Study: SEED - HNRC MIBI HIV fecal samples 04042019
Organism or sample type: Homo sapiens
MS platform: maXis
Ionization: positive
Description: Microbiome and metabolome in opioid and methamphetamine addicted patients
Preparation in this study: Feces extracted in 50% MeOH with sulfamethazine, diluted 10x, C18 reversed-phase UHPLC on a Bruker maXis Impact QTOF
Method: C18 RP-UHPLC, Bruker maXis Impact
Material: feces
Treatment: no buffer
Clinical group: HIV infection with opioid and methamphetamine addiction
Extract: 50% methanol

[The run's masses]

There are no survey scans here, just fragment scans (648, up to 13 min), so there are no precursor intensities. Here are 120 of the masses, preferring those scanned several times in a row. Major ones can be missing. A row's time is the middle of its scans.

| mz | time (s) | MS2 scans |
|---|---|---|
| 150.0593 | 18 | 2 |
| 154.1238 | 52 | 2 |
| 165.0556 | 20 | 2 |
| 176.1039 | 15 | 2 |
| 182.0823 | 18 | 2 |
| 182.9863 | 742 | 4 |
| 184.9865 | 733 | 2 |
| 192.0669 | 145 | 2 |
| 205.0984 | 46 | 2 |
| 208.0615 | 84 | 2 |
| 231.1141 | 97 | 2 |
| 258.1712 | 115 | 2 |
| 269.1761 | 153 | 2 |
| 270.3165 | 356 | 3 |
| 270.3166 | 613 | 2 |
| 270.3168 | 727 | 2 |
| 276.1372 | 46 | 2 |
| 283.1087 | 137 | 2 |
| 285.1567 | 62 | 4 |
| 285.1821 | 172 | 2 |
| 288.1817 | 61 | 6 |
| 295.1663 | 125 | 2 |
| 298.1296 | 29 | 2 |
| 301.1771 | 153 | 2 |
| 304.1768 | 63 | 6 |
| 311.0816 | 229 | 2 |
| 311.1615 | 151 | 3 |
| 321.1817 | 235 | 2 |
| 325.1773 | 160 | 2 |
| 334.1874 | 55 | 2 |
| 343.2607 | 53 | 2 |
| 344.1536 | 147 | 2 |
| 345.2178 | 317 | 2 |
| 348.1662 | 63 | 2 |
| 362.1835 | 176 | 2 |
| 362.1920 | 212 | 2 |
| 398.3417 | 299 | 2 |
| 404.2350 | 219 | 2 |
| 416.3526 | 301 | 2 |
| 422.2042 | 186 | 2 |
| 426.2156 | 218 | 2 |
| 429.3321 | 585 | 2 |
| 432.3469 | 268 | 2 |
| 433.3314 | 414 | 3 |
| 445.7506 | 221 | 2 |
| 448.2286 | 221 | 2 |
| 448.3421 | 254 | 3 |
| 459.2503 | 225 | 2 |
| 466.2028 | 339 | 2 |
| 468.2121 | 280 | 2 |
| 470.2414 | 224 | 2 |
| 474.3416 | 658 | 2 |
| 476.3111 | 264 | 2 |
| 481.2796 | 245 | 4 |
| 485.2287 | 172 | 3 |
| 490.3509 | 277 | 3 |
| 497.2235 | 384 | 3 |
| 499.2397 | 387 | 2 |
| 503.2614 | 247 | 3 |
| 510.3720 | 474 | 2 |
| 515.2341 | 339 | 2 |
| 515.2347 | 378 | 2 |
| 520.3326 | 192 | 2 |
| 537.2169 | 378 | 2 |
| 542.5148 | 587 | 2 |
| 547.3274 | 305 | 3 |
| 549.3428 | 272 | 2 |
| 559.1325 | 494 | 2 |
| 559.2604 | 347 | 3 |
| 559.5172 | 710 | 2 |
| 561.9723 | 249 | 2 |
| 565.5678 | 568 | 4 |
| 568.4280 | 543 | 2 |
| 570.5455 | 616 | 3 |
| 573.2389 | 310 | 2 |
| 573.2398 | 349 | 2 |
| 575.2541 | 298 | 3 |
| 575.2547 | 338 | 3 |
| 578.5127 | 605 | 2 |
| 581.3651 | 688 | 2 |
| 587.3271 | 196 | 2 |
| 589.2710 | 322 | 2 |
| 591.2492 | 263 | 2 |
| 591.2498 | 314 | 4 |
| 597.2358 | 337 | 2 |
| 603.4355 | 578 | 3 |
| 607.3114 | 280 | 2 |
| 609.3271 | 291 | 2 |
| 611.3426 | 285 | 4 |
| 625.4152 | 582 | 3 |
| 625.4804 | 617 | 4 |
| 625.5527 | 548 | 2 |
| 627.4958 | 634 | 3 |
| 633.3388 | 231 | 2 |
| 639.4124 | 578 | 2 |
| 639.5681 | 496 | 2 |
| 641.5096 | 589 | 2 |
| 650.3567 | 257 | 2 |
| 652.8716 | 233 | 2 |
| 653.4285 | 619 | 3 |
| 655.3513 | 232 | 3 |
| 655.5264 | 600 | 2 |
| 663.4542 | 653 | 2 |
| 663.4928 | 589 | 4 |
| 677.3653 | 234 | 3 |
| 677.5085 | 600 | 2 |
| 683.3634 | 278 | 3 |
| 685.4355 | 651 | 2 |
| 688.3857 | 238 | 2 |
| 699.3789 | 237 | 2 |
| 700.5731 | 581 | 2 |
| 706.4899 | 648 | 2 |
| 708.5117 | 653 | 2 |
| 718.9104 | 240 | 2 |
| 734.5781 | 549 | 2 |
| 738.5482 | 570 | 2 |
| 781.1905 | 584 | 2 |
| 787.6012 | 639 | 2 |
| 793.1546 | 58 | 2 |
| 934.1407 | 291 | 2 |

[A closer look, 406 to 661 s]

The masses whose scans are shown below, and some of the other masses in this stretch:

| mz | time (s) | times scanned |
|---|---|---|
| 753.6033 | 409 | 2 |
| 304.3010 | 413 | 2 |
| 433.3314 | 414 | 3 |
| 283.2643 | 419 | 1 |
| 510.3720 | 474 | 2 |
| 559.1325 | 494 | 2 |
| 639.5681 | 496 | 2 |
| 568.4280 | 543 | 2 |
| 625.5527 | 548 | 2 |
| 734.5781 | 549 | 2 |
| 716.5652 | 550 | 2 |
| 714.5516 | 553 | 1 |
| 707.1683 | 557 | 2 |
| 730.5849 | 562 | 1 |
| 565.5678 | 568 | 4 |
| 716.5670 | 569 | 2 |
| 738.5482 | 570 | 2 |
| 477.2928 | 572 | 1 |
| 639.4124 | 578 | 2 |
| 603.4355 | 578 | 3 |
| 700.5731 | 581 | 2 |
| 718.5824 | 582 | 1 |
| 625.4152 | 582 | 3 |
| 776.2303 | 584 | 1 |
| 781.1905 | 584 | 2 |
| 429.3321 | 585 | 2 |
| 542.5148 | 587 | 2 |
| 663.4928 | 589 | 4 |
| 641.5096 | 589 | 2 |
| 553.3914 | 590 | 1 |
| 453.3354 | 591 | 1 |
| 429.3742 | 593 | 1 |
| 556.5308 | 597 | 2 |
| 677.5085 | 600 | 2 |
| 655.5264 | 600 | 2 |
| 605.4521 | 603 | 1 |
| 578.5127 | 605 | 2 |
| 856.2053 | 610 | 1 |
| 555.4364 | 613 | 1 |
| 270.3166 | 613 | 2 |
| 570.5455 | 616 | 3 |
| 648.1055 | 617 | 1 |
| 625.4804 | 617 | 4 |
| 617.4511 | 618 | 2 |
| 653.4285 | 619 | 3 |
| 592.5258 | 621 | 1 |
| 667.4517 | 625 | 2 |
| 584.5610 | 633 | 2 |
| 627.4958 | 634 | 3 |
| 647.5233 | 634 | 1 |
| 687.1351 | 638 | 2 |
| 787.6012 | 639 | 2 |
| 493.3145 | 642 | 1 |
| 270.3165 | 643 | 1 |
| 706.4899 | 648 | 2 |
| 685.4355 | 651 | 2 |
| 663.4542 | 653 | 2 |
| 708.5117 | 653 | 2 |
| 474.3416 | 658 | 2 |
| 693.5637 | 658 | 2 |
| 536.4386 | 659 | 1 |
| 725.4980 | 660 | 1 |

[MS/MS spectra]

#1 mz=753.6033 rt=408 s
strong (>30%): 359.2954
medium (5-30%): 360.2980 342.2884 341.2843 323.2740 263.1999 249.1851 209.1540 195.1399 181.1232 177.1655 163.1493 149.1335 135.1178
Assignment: Ion formula C48H81O6+; adduct and structure open. (p = 1.00). Class: Steroids and steroid derivatives.
Peaks: 359.2954 C24H39O2+ | 341.2843 C24H37O+ | 323.2740 C24H35+ | 263.1999 C17H27O2+ | 249.1851 C16H25O2+ | 209.1540 C13H21O2+ | 195.1399 C12H19O2+ | 181.1232 C11H17O2+ | 177.1655 C13H21+ | 163.1493 C12H19+ | 149.1335 C11H17+ | 135.1178 C10H15+

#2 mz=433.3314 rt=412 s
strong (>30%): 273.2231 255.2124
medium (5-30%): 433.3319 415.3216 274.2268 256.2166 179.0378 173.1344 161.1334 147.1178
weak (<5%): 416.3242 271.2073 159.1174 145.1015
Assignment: Tentatively Barbourgenin, CC1C2C(CC3C4CCC5CC(O)CCC5(C)C4CCC32C)OC12CCC(CO)CO2 or a related isomer (C27H44O4, [M+H]+). (p = 0.50).
Peaks: 433.3319 precursor | 415.3216 C27H43O3+ loss of H2O | 273.2231 C19H29O+ | 271.2073 C19H27O+ | 255.2124 C19H27+ | 173.1344 C13H17+ | 161.1334 C12H17+ | 159.1174 C12H15+ | 147.1178 C11H15+ | 145.1015 C11H13+

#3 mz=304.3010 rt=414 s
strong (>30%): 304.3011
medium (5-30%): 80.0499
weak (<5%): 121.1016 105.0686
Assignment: Ion formula C21H38N+; adduct and structure open. (p = 0.92). Class: Pyridines and derivatives.
Peaks: 304.3011 precursor | 121.1016 C9H13+ | 80.0499 C5H6N+

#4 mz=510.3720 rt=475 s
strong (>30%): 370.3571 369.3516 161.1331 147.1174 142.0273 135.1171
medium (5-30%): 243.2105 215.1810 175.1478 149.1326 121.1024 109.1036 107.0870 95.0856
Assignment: [M+H]+ of C29H52NO4P; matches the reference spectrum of CC(C)CCCC(C)C1CCC2C3CC=C4CC(OP(=O)(O)OCCN)CCC4(C)C3CCC12C.
Peaks: 369.3516 C27H45+ from *C1CCC2(C)C(=CCC3C2CCC2(C)C(C(C)CCCC(C)C)CCC32)C1 | 243.2105 C18H27+ | 215.1810 C16H23+ | 175.1478 C13H19+ | 161.1331 C12H17+ | 149.1326 C11H17+ | 147.1174 C11H15+ | 142.0273 C2H9NO4P+ | 135.1171 C10H15+ | 121.1024 C9H13+ | 107.0870 C8H11+ | 95.0856 C7H11+

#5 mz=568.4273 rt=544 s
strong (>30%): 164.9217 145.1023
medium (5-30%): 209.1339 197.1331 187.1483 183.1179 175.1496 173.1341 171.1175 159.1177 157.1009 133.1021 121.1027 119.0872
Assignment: Fragments with one fitting formula: 173.1341 C13H17+, 145.1023 C11H13+, 121.1027 C9H13+. No confident formula. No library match.

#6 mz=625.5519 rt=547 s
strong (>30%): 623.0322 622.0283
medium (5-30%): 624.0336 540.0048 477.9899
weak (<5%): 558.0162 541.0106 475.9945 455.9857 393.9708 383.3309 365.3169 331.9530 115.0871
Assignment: Ion formula C37H73N2O5+; adduct and structure open. Much of the strong signal is not assigned to this ion.

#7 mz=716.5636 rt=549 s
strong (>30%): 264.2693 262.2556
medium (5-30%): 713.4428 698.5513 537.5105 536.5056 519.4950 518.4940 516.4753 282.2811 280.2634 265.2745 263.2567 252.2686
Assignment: Likely formula C40H77NO9 ([M+H]+, ion C40H78NO9+). (p = 0.97). Class: Sphingolipids.
Peaks: 536.5056 C34H66NO3+ | 519.4950 C38H63+ | 518.4940 C34H64NO2+ | 282.2811 C18H36NO+ | 280.2634 C18H34NO+ | 264.2693 C18H34N+ | 262.2556 C18H32N+ | 252.2686 C17H34N+

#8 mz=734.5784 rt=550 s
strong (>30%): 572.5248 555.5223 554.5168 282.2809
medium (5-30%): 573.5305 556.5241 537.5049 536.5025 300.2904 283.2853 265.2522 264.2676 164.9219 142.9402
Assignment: Likely formula C40H79NO10 ([M+H]+, ion C40H80NO10+). (p = 0.98). Class: Sphingolipids.
Peaks: 572.5248 C34H70NO5+ | 554.5168 C34H68NO4+ | 536.5025 C34H66NO3+ | 300.2904 C18H38NO2+ | 282.2809 C18H36NO+ | 265.2522 C18H33O+ | 264.2676 C18H34N+

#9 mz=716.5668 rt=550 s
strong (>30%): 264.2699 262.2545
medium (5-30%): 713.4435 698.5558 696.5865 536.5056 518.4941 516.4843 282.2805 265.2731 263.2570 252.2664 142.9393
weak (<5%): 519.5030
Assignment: Likely formula C40H77NO9 ([M+H]+, ion C40H78NO9+). (p = 0.96). Class: Sphingolipids.
Peaks: 698.5558 C40H76NO8+ loss of H2O | 536.5056 C34H66NO3+ | 518.4941 C34H64NO2+ | 282.2805 C18H36NO+ | 264.2699 C18H34N+ | 262.2545 C18H32N+

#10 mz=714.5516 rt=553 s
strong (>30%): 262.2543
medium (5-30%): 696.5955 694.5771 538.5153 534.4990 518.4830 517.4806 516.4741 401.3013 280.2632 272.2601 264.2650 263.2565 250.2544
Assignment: Tentatively the lipid HexCer 34:2;O3 (C40H75NO9, [M+H]+). (p = 0.51).
Peaks: 518.4830 C30H64NO5+ | 280.2632 C18H34NO+ | 272.2601 C16H34NO2+ | 262.2543 C18H32N+ | 250.2544 C17H32N+

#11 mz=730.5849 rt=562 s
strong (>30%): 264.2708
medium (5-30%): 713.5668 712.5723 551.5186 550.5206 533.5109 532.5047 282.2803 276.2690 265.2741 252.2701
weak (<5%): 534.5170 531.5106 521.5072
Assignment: Level 3: related to HexCer 35:1;O2, with +O (+15.9949 Da). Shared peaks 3, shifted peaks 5. That gives C41H79NO9 ([M+H]+). The link is tentative.
Peaks: 712.5723 C41H78NO8+ loss of H2O | 550.5206 C35H68NO3+ | 282.2803 C18H36NO+ | 264.2708 C18H34N+ | 252.2701 C17H34N+

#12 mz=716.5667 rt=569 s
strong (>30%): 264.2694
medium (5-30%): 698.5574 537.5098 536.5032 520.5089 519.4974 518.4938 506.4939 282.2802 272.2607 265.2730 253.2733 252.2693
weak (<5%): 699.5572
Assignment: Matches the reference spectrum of HexCer 34:1;O3: C40H77NO9, ion [M+H]+. Only the total of carbons and double bonds is known. Class: hexosylceramide.
Peaks: 698.5574 C40H76NO8+ loss of H2O | 536.5032 C34H66NO3+ | 520.5089 C34H66NO2+ | 506.4939 C33H64NO2+ | 282.2802 C18H36NO+ | 272.2607 C16H34NO2+ | 264.2694 C18H34N+ | 252.2693 C17H34N+

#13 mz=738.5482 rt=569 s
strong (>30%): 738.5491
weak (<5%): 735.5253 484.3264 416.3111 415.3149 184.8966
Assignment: Elutes with scan 12, and the two masses fit one molecule, C40H77NO9, as [M+H]+ there and [M+Na]+ here. So this ion is probably C40H77NNaO9+.

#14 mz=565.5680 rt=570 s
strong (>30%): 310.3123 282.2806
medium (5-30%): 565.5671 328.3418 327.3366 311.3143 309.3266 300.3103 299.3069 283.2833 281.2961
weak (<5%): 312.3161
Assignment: Likely N-[2-(hexadecanoylamino)ethyl]octadecanamide, CCCCCCCCCCCCCCCCCC(=O)NCCNC(=O)CCCCCCCCCCCCCCC or a close isomer (C36H72N2O2, [M+H]+). (p = 0.73). Class: Fatty Acyls.
Peaks: 565.5671 precursor | 327.3366 C20H43N2O+ | 310.3123 C20H40NO+ | 309.3266 C20H41N2+ | 299.3069 C18H39N2O+ | 282.2806 C18H36NO+ | 281.2961 C18H37N2+

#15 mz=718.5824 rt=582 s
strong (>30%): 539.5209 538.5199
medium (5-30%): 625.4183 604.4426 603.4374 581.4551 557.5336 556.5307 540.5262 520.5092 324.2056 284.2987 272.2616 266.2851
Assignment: Tentatively the lipid HexCer 34:0;O3 (C40H79NO9, [M+H]+). A better scan would help confirm this. (p = 0.52).
Peaks: 556.5307 C34H70NO4+ | 538.5199 C34H68NO3+ | 520.5092 C34H66NO2+ | 324.2056 C14H30NO7+ | 284.2987 C18H38NO+ | 272.2616 C16H34NO2+ | 266.2851 C18H36N+

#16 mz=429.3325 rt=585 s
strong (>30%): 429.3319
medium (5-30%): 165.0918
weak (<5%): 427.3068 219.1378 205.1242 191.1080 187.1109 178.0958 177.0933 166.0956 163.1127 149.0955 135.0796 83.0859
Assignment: Formula candidates: C23H45N2O5+, score 0.50. Top candidate: [M+H]+ of C23H44N2O5. Assuming C23H45N2O5+: peaks explained: 219.1378 C14H19O2+, 205.1242 C13H17O2+, 191.1080 C12H15O2+, 187.1109 C8H15N2O3+, 177.0933 C11H13O2+, 165.0918 C10H13O2+, 163.1127 C11H15O+, 149.0955 C10H13O+, 83.0859 C6H11+. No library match.

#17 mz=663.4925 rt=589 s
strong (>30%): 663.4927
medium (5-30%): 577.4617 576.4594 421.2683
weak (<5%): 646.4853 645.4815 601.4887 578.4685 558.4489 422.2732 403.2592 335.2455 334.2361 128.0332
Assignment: Tentatively Topostin D (D640), CCCCCCCCCCCCCC(CC(=O)NCC(=O)NC(CO)C(=O)O)OC(=O)CCCCCCCCCCCC(C)C or a related isomer (C36H68N2O7, [M+Na]+). (p = 0.53). Class: Carboxylic acids and derivatives.
Peaks: 663.4927 precursor | 645.4815 C36H66N2NaO6+ loss of H2O | 576.4594 C33H63NNaO5+ loss of C3H5NO2 | 558.4489 C33H61NNaO4+ | 421.2683 C21H38N2NaO5+ | 403.2592 C21H36N2NaO4+ | 334.2361 C18H33NNaO3+ | 128.0332 C3H7NNaO3+

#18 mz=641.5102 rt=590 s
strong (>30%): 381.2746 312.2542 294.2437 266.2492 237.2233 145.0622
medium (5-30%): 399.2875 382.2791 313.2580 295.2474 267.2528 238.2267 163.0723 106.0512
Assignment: Appears at about the same time as scan 17, and the two masses fit one molecule, C36H68N2O7, as [M+Na]+ there and [M+H]+ here. That would make the ion C36H69N2O7+.
Peaks: 399.2875 C21H39N2O5+ | 312.2542 C18H34NO3+ | 294.2437 C18H32NO2+ | 266.2492 C17H32NO+ | 237.2233 C16H29O+ | 163.0723 C5H11N2O4+ | 145.0622 C5H9N2O3+ | 106.0512 C3H8NO3+
Possible structures for C36H68N2O7 [M+H]+ (probability): Topostin D (D640), CCCCCCCCCCCCCC(CC(=O)NCC(=O)NC(CO)C(=O)O)OC(=O)CCCCCCCCCCCC(C)C 0.21 | CC(C)CCCCCCCCCCCC(=O)OC(CCCCCCCCCCC(C)C)CC(=O)NCC(=O)NC(CO)C(=O)O 0.20 | NAGlySer 15:0/16:0, CCCCCCCCCCCCCCC(=O)OC(CCCCCCCC)CCCCCCC(=O)NCC(=O)NC(CO)C(=O)O 0.13 | none of these 0.46

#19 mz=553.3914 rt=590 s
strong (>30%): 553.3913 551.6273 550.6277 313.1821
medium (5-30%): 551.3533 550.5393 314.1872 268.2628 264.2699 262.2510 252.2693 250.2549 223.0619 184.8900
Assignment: Ion formula probably C30H58NaO5S+. A better scan would help confirm this. Much of the strong signal is not assigned to this ion.

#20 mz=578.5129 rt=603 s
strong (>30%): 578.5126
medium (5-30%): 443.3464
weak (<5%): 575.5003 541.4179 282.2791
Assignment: Ion formula C34H69NNaO4+; adduct and structure open. Another ion of the same compound would help confirm this.

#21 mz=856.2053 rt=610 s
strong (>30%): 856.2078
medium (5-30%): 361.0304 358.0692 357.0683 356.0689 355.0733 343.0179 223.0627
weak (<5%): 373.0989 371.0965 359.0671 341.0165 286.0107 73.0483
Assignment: Likely siloxane background ion. A better scan would help confirm this. (p = 0.93)

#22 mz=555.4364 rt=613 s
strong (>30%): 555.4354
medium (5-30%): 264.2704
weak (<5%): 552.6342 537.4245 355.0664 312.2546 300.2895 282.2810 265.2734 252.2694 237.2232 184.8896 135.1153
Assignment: Formula candidates: C31H59N2O6+, score 0.47. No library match.

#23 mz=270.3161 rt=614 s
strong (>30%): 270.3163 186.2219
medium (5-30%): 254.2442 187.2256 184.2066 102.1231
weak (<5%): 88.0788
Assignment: Ion formula C18H40N+; adduct and structure open. (p = 0.98). Class: Organonitrogen compounds. A better scan would help confirm this.
Peaks: 270.3163 precursor | 186.2219 C12H28N+ loss of C6H12 | 184.2066 C12H26N+ loss of C6H14

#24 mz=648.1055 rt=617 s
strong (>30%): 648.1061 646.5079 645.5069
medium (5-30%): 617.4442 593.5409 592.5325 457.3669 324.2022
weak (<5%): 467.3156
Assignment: Likely inorganic or metal-containing ion. (p = 0.80)

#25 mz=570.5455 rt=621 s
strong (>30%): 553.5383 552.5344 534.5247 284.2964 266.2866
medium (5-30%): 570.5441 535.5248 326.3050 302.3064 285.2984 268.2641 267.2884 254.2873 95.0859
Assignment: Tentatively the lipid Cer 35:0;O3 (C35H71NO4, [M+H]+). (p = 0.52).
Peaks: 570.5441 precursor | 552.5344 C35H70NO3+ loss of H2O | 534.5247 C35H68NO2+ loss of 2 H2O | 326.3050 C20H40NO2+ | 302.3064 C18H40NO2+ | 284.2964 C18H38NO+ | 268.2641 C17H34NO+ | 266.2866 C18H36N+ | 254.2873 C17H36N+ | 95.0859 C7H11+

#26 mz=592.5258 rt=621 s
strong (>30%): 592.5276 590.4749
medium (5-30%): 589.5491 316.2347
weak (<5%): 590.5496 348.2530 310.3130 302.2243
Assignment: Ion formula C35H71NNaO4+; adduct and structure open. Another ion of the same compound would help confirm this.

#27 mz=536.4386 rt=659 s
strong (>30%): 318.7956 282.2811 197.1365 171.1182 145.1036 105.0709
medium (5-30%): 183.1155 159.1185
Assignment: Fragments with one fitting formula: 159.1185 C12H15+, 105.0709 C8H9+. No confident formula. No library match.

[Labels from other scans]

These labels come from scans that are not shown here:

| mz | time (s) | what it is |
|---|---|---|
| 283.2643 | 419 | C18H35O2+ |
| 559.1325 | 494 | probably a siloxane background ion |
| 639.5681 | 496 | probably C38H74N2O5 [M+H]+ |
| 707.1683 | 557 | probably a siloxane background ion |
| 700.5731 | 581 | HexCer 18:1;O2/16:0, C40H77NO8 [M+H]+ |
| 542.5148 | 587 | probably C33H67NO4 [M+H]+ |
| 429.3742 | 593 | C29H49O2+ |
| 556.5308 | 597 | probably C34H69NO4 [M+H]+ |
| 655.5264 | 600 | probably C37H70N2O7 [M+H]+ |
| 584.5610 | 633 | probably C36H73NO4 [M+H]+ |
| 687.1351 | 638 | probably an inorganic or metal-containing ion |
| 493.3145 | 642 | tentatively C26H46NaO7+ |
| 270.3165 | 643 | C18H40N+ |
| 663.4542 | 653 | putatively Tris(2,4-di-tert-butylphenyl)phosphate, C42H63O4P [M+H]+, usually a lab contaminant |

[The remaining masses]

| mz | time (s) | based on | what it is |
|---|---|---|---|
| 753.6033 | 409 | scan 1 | C48H81O6+ |
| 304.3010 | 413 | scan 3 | C21H38N+ |
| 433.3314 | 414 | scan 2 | tentatively Barbourgenin or an isomer, C27H44O4 [M+H]+ |
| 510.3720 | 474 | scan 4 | putatively CC(C)CCCC(C)C1CCC2C3CC=C4CC(OP(=O)(O)OCCN)CCC4(C)C3CCC12C, C29H52NO4P [M+H]+ |
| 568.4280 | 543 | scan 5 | unknown |
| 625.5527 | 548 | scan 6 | probably C37H73N2O5+ (the spectrum may be mixed) |
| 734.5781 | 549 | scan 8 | probably C40H79NO10 [M+H]+ |
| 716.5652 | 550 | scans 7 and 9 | probably C40H77NO9 [M+H]+ |
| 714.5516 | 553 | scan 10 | tentatively HexCer 34:2;O3, C40H75NO9 [M+H]+ |
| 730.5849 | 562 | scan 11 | probably C41H79NO9 [M+H]+ |
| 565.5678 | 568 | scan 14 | likely N-[2-(hexadecanoylamino)ethyl]octadecanamide or an isomer, C36H72N2O2 [M+H]+, usually a lab contaminant |
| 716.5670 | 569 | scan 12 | putatively HexCer 34:1;O3, C40H77NO9 [M+H]+ |
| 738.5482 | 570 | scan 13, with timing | probably [M+Na]+ of the molecule that gives 716.5670 (putatively HexCer 34:1;O3) |
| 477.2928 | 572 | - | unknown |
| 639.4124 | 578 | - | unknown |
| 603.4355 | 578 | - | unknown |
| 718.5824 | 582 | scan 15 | tentatively HexCer 34:0;O3, C40H79NO9 [M+H]+ |
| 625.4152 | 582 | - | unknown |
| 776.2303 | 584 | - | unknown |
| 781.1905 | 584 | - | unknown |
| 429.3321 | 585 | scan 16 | unknown |
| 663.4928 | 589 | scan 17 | tentatively Topostin D (D640) or an isomer, C36H68N2O7 [M+Na]+ |
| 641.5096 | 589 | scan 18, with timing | probably [M+H]+ of the molecule that gives 663.4928 (tentatively Topostin D (D640) or an isomer) |
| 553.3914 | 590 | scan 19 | tentatively C30H58NaO5S+ (the spectrum may be mixed) |
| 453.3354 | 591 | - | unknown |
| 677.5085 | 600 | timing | probably [M+Na]+ of the molecule that gives 655.5264 (C37H70N2O7) |
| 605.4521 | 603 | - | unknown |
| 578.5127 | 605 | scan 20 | probably C34H69NNaO4+ |
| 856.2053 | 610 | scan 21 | probably a siloxane background ion |
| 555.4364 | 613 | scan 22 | unknown |
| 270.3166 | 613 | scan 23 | probably C18H40N+ |
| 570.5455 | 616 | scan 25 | tentatively Cer 35:0;O3, C35H71NO4 [M+H]+ |
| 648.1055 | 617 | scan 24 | probably an inorganic or metal-containing ion |
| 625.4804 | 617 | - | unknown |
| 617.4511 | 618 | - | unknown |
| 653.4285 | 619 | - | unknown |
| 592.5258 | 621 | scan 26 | probably C35H71NNaO4+ |
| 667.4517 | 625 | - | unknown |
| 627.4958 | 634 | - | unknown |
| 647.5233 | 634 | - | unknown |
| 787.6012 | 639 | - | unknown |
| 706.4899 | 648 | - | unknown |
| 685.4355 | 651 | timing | probably [M+Na]+ of the molecule that gives 663.4542 (putatively Tris(2,4-di-tert-butylphenyl)phosphate), usually a lab contaminant |
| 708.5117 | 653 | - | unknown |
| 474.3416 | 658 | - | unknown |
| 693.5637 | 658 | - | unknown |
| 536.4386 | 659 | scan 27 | unknown |
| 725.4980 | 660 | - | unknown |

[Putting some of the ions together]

- At 569 s, 2 masses probably come from one molecule, putatively HexCer 34:1;O3 (C40H77NO9): 716.5670 [M+H]+ and 738.5482 [M+Na]+.
- At 589 s, 2 masses probably come from one molecule, tentatively Topostin D (D640) or an isomer (C36H68N2O7): 663.4928 [M+Na]+ and 641.5096 [M+H]+.
- At 600 s, 2 masses probably come from one molecule, C37H70N2O7: 655.5264 [M+H]+ and 677.5085 [M+Na]+.
- At 653 s, 2 masses probably come from one molecule, putatively Tris(2,4-di-tert-butylphenyl)phosphate (C42H63O4P), usually a lab contaminant: 663.4542 [M+H]+ and 685.4355 [M+Na]+.